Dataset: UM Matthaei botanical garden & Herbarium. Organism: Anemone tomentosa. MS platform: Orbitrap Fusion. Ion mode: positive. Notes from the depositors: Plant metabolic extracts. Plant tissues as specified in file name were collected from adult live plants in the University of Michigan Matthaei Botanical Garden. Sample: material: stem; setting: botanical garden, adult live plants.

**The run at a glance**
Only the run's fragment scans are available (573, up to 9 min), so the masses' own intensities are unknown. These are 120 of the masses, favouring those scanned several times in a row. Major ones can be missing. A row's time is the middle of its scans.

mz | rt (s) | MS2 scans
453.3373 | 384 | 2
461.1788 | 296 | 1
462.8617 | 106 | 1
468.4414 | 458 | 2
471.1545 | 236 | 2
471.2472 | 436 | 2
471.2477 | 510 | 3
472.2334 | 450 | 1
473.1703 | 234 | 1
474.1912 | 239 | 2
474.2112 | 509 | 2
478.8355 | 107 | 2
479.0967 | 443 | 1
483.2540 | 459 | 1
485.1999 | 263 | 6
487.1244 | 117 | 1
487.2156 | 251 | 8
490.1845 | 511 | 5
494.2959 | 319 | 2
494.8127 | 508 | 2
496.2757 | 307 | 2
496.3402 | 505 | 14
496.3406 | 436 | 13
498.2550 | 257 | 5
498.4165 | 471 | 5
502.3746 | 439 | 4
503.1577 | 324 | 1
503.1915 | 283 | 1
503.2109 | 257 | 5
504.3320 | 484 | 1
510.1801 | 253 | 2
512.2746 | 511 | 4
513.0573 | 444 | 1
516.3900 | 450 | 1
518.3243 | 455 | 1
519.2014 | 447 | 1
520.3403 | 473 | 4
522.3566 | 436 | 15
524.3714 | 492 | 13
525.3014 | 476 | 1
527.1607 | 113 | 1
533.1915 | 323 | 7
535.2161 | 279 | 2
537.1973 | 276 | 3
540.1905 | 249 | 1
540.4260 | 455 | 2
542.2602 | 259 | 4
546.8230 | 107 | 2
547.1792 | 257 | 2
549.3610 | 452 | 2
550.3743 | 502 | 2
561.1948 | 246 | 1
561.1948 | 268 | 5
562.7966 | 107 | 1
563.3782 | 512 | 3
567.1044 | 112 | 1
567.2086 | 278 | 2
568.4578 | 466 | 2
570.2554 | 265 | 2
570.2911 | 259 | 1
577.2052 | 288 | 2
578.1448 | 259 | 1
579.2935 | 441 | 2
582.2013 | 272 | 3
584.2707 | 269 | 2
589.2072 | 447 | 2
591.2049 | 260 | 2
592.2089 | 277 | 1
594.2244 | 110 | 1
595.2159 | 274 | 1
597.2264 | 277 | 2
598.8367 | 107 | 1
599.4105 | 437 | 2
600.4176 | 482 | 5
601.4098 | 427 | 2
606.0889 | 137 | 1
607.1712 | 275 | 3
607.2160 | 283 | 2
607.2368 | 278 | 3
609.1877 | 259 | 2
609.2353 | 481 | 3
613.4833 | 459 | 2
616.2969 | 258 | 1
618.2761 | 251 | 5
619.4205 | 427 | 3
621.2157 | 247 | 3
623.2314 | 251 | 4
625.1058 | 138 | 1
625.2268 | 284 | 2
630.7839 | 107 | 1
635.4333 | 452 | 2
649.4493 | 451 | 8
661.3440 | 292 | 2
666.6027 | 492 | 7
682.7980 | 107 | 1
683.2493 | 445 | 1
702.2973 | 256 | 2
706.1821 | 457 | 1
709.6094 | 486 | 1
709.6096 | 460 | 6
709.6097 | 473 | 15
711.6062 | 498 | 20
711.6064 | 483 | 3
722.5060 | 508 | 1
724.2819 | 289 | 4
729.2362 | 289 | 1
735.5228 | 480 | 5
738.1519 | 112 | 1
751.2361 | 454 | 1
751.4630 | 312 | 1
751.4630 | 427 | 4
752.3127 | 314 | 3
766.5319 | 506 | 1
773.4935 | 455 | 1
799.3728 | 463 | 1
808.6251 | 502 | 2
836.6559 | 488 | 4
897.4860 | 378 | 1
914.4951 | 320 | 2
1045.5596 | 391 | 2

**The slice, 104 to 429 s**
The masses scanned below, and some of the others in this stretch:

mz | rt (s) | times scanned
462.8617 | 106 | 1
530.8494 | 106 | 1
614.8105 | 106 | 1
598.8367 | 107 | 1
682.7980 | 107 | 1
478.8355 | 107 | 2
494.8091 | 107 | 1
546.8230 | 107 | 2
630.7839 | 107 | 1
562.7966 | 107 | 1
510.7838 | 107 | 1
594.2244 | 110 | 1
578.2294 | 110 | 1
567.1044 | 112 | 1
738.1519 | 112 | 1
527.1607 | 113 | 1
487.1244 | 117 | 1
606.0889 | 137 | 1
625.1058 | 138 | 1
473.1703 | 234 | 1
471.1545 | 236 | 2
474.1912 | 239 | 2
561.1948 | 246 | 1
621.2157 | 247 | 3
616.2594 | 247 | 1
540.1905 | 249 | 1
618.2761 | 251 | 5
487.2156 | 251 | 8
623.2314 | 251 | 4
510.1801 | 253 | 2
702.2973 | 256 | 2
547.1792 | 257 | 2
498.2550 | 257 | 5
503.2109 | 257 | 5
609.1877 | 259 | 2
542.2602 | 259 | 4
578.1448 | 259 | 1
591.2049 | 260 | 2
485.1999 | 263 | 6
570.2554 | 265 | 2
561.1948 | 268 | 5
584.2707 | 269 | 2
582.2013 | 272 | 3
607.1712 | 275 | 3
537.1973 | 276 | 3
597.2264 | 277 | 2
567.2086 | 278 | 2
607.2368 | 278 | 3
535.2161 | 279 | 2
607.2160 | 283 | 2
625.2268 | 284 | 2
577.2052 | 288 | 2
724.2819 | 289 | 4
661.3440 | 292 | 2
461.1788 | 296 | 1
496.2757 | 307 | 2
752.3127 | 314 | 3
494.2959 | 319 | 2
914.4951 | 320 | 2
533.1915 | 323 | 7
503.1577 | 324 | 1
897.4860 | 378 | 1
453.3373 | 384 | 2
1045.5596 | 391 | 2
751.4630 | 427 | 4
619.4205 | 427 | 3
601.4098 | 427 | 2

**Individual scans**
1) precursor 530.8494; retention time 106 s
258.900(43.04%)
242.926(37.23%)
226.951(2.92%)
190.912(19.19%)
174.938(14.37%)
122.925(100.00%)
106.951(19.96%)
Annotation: Likely inorganic or metal-containing ion.

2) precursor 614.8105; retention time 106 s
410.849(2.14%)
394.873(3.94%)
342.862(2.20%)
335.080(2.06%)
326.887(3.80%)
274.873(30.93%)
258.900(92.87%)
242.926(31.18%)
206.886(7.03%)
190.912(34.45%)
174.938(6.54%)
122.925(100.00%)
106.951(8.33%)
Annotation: Likely inorganic or metal-containing ion.

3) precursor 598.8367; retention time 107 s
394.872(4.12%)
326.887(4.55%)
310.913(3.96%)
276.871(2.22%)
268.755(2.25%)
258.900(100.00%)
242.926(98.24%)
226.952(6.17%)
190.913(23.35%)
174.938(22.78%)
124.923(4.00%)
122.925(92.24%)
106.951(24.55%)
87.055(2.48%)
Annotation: Likely inorganic or metal-containing ion.

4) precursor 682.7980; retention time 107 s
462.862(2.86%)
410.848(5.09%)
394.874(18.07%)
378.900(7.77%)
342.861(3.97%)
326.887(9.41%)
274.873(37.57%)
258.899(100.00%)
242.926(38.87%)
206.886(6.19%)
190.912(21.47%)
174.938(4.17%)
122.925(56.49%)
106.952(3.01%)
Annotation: Likely inorganic or metal-containing ion.

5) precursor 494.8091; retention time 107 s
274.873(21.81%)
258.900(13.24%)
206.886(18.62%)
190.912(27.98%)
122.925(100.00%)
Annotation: Likely inorganic or metal-containing ion.

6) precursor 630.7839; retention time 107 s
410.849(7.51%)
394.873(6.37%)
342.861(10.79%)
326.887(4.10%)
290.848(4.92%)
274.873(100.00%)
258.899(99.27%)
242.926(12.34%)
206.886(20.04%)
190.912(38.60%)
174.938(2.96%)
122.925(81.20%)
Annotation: Likely inorganic or metal-containing ion.

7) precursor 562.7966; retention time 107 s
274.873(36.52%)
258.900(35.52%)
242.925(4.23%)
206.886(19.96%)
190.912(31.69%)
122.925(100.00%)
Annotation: Likely inorganic or metal-containing ion.

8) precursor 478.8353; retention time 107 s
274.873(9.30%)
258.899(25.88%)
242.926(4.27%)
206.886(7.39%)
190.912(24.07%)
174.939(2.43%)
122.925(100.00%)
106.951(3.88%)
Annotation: Likely inorganic or metal-containing ion.

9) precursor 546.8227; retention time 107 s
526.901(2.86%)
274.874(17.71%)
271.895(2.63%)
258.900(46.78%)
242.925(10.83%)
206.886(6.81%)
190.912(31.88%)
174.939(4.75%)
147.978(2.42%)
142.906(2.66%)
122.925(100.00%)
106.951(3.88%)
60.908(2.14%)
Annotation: Likely inorganic or metal-containing ion.

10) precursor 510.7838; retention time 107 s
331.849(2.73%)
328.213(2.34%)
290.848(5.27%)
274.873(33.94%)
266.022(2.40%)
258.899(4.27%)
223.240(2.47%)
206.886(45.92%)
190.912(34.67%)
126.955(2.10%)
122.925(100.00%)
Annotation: Likely inorganic or metal-containing ion.

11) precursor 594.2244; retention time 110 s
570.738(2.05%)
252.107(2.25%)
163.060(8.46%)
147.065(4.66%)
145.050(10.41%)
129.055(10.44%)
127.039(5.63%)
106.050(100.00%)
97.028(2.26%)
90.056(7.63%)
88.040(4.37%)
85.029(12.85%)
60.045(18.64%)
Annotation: Composition C21H40NO18+; not identified further. Likely class: Organooxygen compounds. A better scan would help confirm this.
Peaks: 85.029 C4H5O2+ | 127.039 C6H7O3+ | 129.055 C6H9O3+ | 145.050 C6H9O4+ | 147.065 C6H11O4+ | 163.060 C6H11O5+

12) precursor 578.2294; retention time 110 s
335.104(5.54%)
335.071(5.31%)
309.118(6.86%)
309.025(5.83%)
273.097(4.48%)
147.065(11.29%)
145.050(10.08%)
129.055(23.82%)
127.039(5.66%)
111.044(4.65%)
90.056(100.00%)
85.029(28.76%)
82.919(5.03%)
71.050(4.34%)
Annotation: Candidate ion formulas, none certain: C21H40NO17+ 0.59. Assuming C21H40NO17+: assigned ions: 309.118 C12H21O9+, 309.025 C13H9O9+, 273.097 C12H17O7+, 147.065 C6H11O4+, 145.050 C6H9O4+, 129.055 C6H9O3+, 127.039 C6H7O3+, 111.044 C6H7O2+, 90.056 C3H8NO2+, 85.029 C4H5O2+, 71.050 C4H7O+.

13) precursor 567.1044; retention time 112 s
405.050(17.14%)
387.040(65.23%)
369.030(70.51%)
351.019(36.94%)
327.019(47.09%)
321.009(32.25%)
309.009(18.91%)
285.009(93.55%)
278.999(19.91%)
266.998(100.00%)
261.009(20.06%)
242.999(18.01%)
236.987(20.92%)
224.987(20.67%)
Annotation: Mass differences fit C6H10O5 to 405.050, C6H12O6 to 387.040, C12H20O10 to 242.999.

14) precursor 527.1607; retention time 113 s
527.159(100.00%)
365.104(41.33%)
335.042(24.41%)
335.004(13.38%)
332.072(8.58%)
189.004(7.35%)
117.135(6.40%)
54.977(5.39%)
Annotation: Likely formula C18H32O16 ([M+Na]+, ion C18H32NaO16+). Likely class: Organooxygen compounds. A better scan would help confirm this.
Structure candidates for C18H32O16 [M+Na]+, most likely first: 0.31 Melezitose, OCC1OC(OC2C(O)C(CO)OC2(CO)OC2OC(CO)C(O)C(O)C2O)C(O)C(O)C1O | 0.69 other
Peaks: 189.004 C6H5O7+ | 365.104 C12H22NaO11+ (loss of C6H10O5) | 527.159 C18H32NaO16+ (precursor)

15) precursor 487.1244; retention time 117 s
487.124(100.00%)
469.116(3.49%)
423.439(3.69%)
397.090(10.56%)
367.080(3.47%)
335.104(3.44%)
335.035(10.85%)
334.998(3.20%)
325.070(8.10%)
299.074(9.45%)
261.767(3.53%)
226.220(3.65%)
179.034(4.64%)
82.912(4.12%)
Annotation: Mass differences fit H2O to 469.116. Candidate ion formulas, none certain: C25H19N4O7+ 0.14.

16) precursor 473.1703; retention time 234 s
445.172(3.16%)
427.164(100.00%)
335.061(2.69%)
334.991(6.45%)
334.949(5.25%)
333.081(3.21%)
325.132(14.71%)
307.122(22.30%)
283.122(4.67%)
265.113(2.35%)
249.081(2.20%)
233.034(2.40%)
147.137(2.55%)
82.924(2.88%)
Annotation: Mass differences fit CH2O2 to 427.164. Candidate ion formulas, none certain: C19H29N4O8S+ 0.14.

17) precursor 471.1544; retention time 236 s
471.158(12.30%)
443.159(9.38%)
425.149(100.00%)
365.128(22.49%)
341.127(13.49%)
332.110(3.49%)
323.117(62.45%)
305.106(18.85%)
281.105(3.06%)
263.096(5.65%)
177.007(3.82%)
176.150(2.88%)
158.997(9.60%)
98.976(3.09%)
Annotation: Mass differences fit CH2O2 to 425.149. Candidate ion formulas, none certain: C19H27N4O8S+ 0.19.

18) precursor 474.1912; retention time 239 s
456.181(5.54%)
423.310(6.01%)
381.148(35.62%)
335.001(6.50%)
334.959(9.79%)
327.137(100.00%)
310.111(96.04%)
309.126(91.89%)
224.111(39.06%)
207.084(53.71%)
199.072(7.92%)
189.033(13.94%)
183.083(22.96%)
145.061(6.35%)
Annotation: Candidate ion formulas, none certain: C20H32N3O8S+ 0.17.

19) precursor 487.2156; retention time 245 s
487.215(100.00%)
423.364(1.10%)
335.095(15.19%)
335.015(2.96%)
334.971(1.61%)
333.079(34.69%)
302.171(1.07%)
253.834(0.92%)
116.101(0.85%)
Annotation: Best ion formula, uncertain: C21H36NaO11+. Likely class: Fatty Acyls.
Structure candidates for C21H36O11 [M+Na]+, most likely first: 0.22 C=CC(C)(CCC=C(C)CO)OC1OC(COC2OCC(O)C(O)C2O)C(O)C(O)C1O | 0.13 C=CC(C)(CCC=C(C)CO)OC1OC(COC2OCC(O)(CO)C2O)C(O)C(O)C1O | 0.65 other
Peaks: 333.079 C11H18NaO10+ (loss of C10H18O) | 335.095 C11H20NaO10+ (loss of C10H16O) | 487.215 C21H36NaO11+ (precursor)

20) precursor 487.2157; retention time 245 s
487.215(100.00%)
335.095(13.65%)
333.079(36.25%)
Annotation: Likely formula C21H36O11 ([M+Na]+, ion C21H36NaO11+). Likely class: Fatty Acyls.
Structure candidates for C21H36O11 [M+Na]+, most likely first: 0.08 C=CC(C)(CCC=C(C)CO)OC1OC(COC2OCC(O)C(O)C2O)C(O)C(O)C1O | 0.05 C=CC(C)(CCC=C(C)CO)OC1OC(COC2OCC(O)(CO)C2O)C(O)C(O)C1O | 0.87 other
Peaks: 333.079 C11H18NaO10+ (loss of C10H18O) | 335.095 C11H20NaO10+ (loss of C10H16O) | 487.215 C21H36NaO11+ (precursor)

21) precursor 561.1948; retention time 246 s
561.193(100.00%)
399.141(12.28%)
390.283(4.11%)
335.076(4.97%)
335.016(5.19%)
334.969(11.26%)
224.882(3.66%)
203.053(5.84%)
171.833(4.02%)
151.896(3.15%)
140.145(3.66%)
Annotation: Composition C26H34NaO12+; not identified further.

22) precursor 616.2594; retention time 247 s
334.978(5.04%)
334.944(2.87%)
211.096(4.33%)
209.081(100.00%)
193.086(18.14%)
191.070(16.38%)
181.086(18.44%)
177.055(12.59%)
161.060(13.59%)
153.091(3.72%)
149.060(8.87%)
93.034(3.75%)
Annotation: [M+NH4]+ of C28H38O14; a weak lead is COc1cc(C=CCO)cc(OC)c1OC(CO)C(O)c1cc(OC)c(OC2OC(CO)C(O)C(O)C2O)c(OC)c1 or something close to it. Likely class: Lignan glycosides.
Structure candidates for C28H38O14 [M+NH4]+, most likely first: 0.11 COc1cc(C=CCO)cc(OC)c1OC(CO)C(O)c1cc(OC)c(OC2OC(CO)C(O)C(O)C2O)c(OC)c1 | 0.09 COc1cc(C(O)C(COC2OC(CO)C(O)C(O)C2O)Oc2c(OC)cc(C=CCO)cc2OC)cc(OC)c1O | 0.04 COc1cc(C(O)C(CO)Oc2c(OC)cc(C=CCOC3OC(CO)C(O)C(O)C3O)cc2OC)cc(OC)c1O | 0.03 COc1cc(C(O)C(COC2C(O)OC(CO)C(O)C2O)Oc2c(OC)cc(C=CCO)cc2OC)cc(OC)c1O | 0.73 other
Peaks: 149.060 C9H9O2+ | 161.060 C10H9O2+ | 177.055 C10H9O3+ | 181.086 C10H13O3+ | 191.070 C11H11O3+ | 193.086 C11H13O3+ | 209.081 C11H13O4+ | 211.096 C11H15O4+

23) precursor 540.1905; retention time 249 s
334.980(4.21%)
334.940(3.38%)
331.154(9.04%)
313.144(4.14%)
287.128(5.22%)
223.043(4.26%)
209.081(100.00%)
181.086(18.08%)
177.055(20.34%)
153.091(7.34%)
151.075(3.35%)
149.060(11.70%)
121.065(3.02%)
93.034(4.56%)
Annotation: Candidate ion formulas, none certain: C21H34NO15+ 0.59. Assuming C21H34NO15+: fragment formulas: 331.154 C19H23O5+, 313.144 C19H21O4+, 287.128 C17H19O4+, 209.081 C11H13O4+, 181.086 C10H13O3+, 177.055 C10H9O3+, 153.091 C9H13O2+, 149.060 C9H9O2+, 93.034 C6H5O+.

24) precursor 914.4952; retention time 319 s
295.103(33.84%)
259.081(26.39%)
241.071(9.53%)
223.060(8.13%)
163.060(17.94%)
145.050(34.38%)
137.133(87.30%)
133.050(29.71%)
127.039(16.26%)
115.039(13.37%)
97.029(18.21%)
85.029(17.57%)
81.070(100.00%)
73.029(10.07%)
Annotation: Best ion formula, uncertain: C42H76NO20+.
Peaks: 73.029 C3H5O2+ | 81.070 C6H9+ | 85.029 C4H5O2+ | 97.029 C5H5O2+ | 115.039 C5H7O3+ | 127.039 C6H7O3+ | 133.050 C5H9O4+ | 137.133 C10H17+ | 145.050 C6H9O4+ | 163.060 C6H11O5+ | 223.060 C11H11O5+ | 241.071 C11H13O6+ | 259.081 C11H15O7+ | 295.103 C11H19O9+

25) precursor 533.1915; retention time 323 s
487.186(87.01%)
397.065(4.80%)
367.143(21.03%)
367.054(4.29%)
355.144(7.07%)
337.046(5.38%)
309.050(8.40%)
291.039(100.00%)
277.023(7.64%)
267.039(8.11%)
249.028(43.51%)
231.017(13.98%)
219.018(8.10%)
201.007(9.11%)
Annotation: Mass differences fit CH2O2 to 487.186. Candidate ion formulas, none certain: C20H39O12P2+ 0.22.

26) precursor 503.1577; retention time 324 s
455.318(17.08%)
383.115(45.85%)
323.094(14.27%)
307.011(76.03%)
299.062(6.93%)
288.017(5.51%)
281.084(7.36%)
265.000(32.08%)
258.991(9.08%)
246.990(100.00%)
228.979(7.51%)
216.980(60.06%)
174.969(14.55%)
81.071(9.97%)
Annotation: Mass differences fit C6H12O6 to 323.094. Fragments with one fitting formula: 81.071 C6H9+.

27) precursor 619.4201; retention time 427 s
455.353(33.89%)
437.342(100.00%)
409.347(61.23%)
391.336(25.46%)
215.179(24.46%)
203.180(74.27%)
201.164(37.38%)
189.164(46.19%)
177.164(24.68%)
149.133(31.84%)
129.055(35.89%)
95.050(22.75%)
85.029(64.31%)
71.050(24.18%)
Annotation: [M+H]+ of C36H58O8; a weak lead is CC1OC(OC2CCC3(C)C(CCC4(C)C3CC=C3C5CC(C)(C)CCC5(C(=O)O)CCC34C)C2(C)CO)C(O)C(O)C1O or something close to it. Likely class: Prenol lipids.
Structure candidates for C36H58O8 [M+H]+, most likely first: 0.08 CC1OC(OC2CCC3(C)C(CCC4(C)C3CC=C3C5CC(C)(C)CCC5(C(=O)O)CCC34C)C2(C)CO)C(O)C(O)C1O | 0.06 CC1OC(OC(=O)C23CCC(C)(C)CC2C2=CCC4C5(C)CCC(O)C(C)(CO)C5CCC4(C)C2(C)CC3)C(O)C(O)C1O (in silico) | 0.05 CC(O)C(O)C(O)C(O)C1OCC2(C)C(CCC3(C)C2CCC2(C)C3CC=C3C4CC(C)(C)CCC4(C(=O)O)CCC32C)O1 | 0.81 other
Peaks: 71.050 C4H7O+ | 85.029 C4H5O2+ | 95.050 C6H7O+ | 129.055 C6H9O3+ | 149.133 C11H17+ | 177.164 C13H21+ | 189.164 C14H21+ | 201.164 C15H21+ | 203.180 C15H23+ | 215.179 C16H23+ | 391.336 C29H43+ | 409.347 C29H45O+ | 437.342 C30H45O2+ (loss of C6H14O6) | 455.353 C30H47O3+ (loss of C6H12O5)

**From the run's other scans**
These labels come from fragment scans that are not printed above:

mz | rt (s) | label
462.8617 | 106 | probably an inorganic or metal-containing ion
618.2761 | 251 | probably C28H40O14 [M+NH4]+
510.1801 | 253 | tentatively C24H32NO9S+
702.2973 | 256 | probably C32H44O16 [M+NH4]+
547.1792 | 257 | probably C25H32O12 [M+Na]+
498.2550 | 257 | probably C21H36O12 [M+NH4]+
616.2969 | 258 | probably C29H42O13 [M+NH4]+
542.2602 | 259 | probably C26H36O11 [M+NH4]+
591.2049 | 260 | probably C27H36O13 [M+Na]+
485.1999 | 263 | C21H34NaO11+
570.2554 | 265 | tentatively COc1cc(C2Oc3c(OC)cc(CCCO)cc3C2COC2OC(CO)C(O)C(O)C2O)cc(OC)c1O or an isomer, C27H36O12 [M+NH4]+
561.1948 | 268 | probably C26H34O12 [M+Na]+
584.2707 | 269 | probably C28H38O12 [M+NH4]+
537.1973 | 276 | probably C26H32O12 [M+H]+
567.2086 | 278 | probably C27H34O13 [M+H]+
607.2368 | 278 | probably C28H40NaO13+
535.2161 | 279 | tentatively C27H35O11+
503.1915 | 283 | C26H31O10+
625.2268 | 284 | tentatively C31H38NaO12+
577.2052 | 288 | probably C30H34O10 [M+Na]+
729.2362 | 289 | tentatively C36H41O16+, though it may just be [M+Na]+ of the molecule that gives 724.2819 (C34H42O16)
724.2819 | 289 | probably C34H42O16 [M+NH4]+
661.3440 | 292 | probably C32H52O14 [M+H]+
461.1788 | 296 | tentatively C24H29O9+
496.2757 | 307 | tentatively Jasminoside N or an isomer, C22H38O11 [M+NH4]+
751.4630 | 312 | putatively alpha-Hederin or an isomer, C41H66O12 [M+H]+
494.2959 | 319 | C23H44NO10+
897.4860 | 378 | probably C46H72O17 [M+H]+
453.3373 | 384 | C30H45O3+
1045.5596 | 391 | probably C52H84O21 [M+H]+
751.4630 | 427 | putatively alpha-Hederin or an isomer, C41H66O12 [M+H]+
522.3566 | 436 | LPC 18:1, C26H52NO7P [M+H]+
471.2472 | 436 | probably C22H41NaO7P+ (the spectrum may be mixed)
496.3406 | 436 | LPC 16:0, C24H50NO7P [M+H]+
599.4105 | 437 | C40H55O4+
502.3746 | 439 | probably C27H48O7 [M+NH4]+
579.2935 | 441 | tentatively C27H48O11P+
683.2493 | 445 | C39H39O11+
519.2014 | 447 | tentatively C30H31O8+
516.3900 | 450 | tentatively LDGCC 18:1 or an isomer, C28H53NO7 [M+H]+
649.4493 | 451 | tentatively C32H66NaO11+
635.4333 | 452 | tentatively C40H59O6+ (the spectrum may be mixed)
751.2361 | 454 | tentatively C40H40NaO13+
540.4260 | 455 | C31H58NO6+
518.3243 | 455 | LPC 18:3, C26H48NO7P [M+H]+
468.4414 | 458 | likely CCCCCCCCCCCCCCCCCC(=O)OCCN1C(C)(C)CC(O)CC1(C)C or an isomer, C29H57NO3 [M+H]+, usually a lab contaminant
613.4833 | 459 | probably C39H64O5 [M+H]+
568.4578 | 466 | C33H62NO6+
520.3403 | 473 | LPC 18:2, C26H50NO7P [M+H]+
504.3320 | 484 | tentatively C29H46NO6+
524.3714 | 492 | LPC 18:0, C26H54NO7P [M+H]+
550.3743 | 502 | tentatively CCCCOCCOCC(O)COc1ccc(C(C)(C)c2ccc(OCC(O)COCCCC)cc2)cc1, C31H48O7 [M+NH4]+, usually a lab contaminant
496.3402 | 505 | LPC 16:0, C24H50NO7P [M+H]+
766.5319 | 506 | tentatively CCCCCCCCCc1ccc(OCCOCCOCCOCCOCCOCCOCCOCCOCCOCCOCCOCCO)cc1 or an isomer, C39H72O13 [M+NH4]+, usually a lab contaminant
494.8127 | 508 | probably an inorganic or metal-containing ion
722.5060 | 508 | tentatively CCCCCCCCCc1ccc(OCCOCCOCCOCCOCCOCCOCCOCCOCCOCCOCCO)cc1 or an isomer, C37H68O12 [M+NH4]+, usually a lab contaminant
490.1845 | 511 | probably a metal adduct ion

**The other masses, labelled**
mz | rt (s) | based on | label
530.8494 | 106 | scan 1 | probably an inorganic or metal-containing ion
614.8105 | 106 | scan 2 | probably an inorganic or metal-containing ion
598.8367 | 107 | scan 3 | probably an inorganic or metal-containing ion
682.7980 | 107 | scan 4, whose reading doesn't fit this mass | not assigned
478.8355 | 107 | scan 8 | probably an inorganic or metal-containing ion
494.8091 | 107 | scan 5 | probably an inorganic or metal-containing ion
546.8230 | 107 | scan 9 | probably an inorganic or metal-containing ion
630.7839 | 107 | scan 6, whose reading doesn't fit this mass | not assigned
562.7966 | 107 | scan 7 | probably an inorganic or metal-containing ion
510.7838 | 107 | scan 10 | probably an inorganic or metal-containing ion
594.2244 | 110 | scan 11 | probably C21H40NO18+
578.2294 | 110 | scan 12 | not assigned
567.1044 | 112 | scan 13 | not assigned
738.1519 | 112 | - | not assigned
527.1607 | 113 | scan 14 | probably C18H32O16 [M+Na]+
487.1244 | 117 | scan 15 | not assigned
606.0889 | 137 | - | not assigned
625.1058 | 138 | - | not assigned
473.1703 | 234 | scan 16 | not assigned
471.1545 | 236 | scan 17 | not assigned
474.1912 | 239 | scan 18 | not assigned
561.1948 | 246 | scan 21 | probably C26H34NaO12+
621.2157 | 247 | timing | probably [M+Na]+ of the molecule that gives 616.2594 (C28H38O14)
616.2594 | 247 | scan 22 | tentatively COc1cc(C=CCO)cc(OC)c1OC(CO)C(O)c1cc(OC)c(OC2OC(CO)C(O)C(O)C2O)c(OC)c1 or an isomer, C28H38O14 [M+NH4]+
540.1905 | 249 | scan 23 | not assigned
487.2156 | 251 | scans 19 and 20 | probably C21H36O11 [M+Na]+
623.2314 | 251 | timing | probably [M+Na]+ of the molecule that gives 618.2761 (C28H40O14)
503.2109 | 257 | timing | probably [M+Na]+ of the molecule that gives 498.2550 (C21H36O12)
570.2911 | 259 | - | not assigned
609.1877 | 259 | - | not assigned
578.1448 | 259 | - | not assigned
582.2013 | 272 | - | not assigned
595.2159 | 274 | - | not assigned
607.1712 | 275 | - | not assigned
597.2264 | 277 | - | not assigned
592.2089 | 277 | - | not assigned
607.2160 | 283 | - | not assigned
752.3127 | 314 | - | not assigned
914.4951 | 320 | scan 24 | tentatively C42H76NO20+
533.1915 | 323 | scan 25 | not assigned
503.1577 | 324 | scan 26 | not assigned
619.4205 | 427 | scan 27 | tentatively CC1OC(OC2CCC3(C)C(CCC4(C)C3CC=C3C5CC(C)(C)CCC5(C(=O)O)CCC34C)C2(C)CO)C(O)C(O)C1O or an isomer, C36H58O8 [M+H]+
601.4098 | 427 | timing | probably [M+H-H2O]+ of the molecule that gives 619.4205 (C36H58O8)
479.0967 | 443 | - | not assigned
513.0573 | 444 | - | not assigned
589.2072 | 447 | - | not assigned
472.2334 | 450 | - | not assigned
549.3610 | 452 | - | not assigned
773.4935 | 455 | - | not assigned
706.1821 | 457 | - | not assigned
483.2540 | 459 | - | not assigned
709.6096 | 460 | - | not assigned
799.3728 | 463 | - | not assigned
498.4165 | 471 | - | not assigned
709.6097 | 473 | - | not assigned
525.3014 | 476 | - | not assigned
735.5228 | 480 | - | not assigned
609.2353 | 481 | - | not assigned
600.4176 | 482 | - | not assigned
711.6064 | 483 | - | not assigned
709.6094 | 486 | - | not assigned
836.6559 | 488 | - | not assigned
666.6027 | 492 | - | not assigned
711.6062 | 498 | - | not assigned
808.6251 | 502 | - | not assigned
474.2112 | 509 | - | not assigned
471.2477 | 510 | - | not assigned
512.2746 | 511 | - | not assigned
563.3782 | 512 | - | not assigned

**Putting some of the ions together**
- At 247 s, 2 masses probably come from one molecule, tentatively COc1cc(C=CCO)cc(OC)c1OC(CO)C(O)c1cc(OC)c(OC2OC(CO)C(O)C(O)C2O)c(OC)c1 or an isomer (C28H38O14): 616.2594 [M+NH4]+ and 621.2157 [M+Na]+.
- At 251 s, 2 masses probably come from one molecule, C28H40O14: 618.2761 [M+NH4]+ and 623.2314 [M+Na]+.
- At 257 s, 2 masses probably come from one molecule, C21H36O12: 498.2550 [M+NH4]+ and 503.2109 [M+Na]+.
- At 427 s, 2 masses probably come from one molecule, tentatively CC1OC(OC2CCC3(C)C(CCC4(C)C3CC=C3C5CC(C)(C)CCC5(C(=O)O)CCC34C)C2(C)CO)C(O)C(O)C1O or an isomer (C36H58O8): 619.4205 [M+H]+ and 601.4098 [M+H-H2O]+.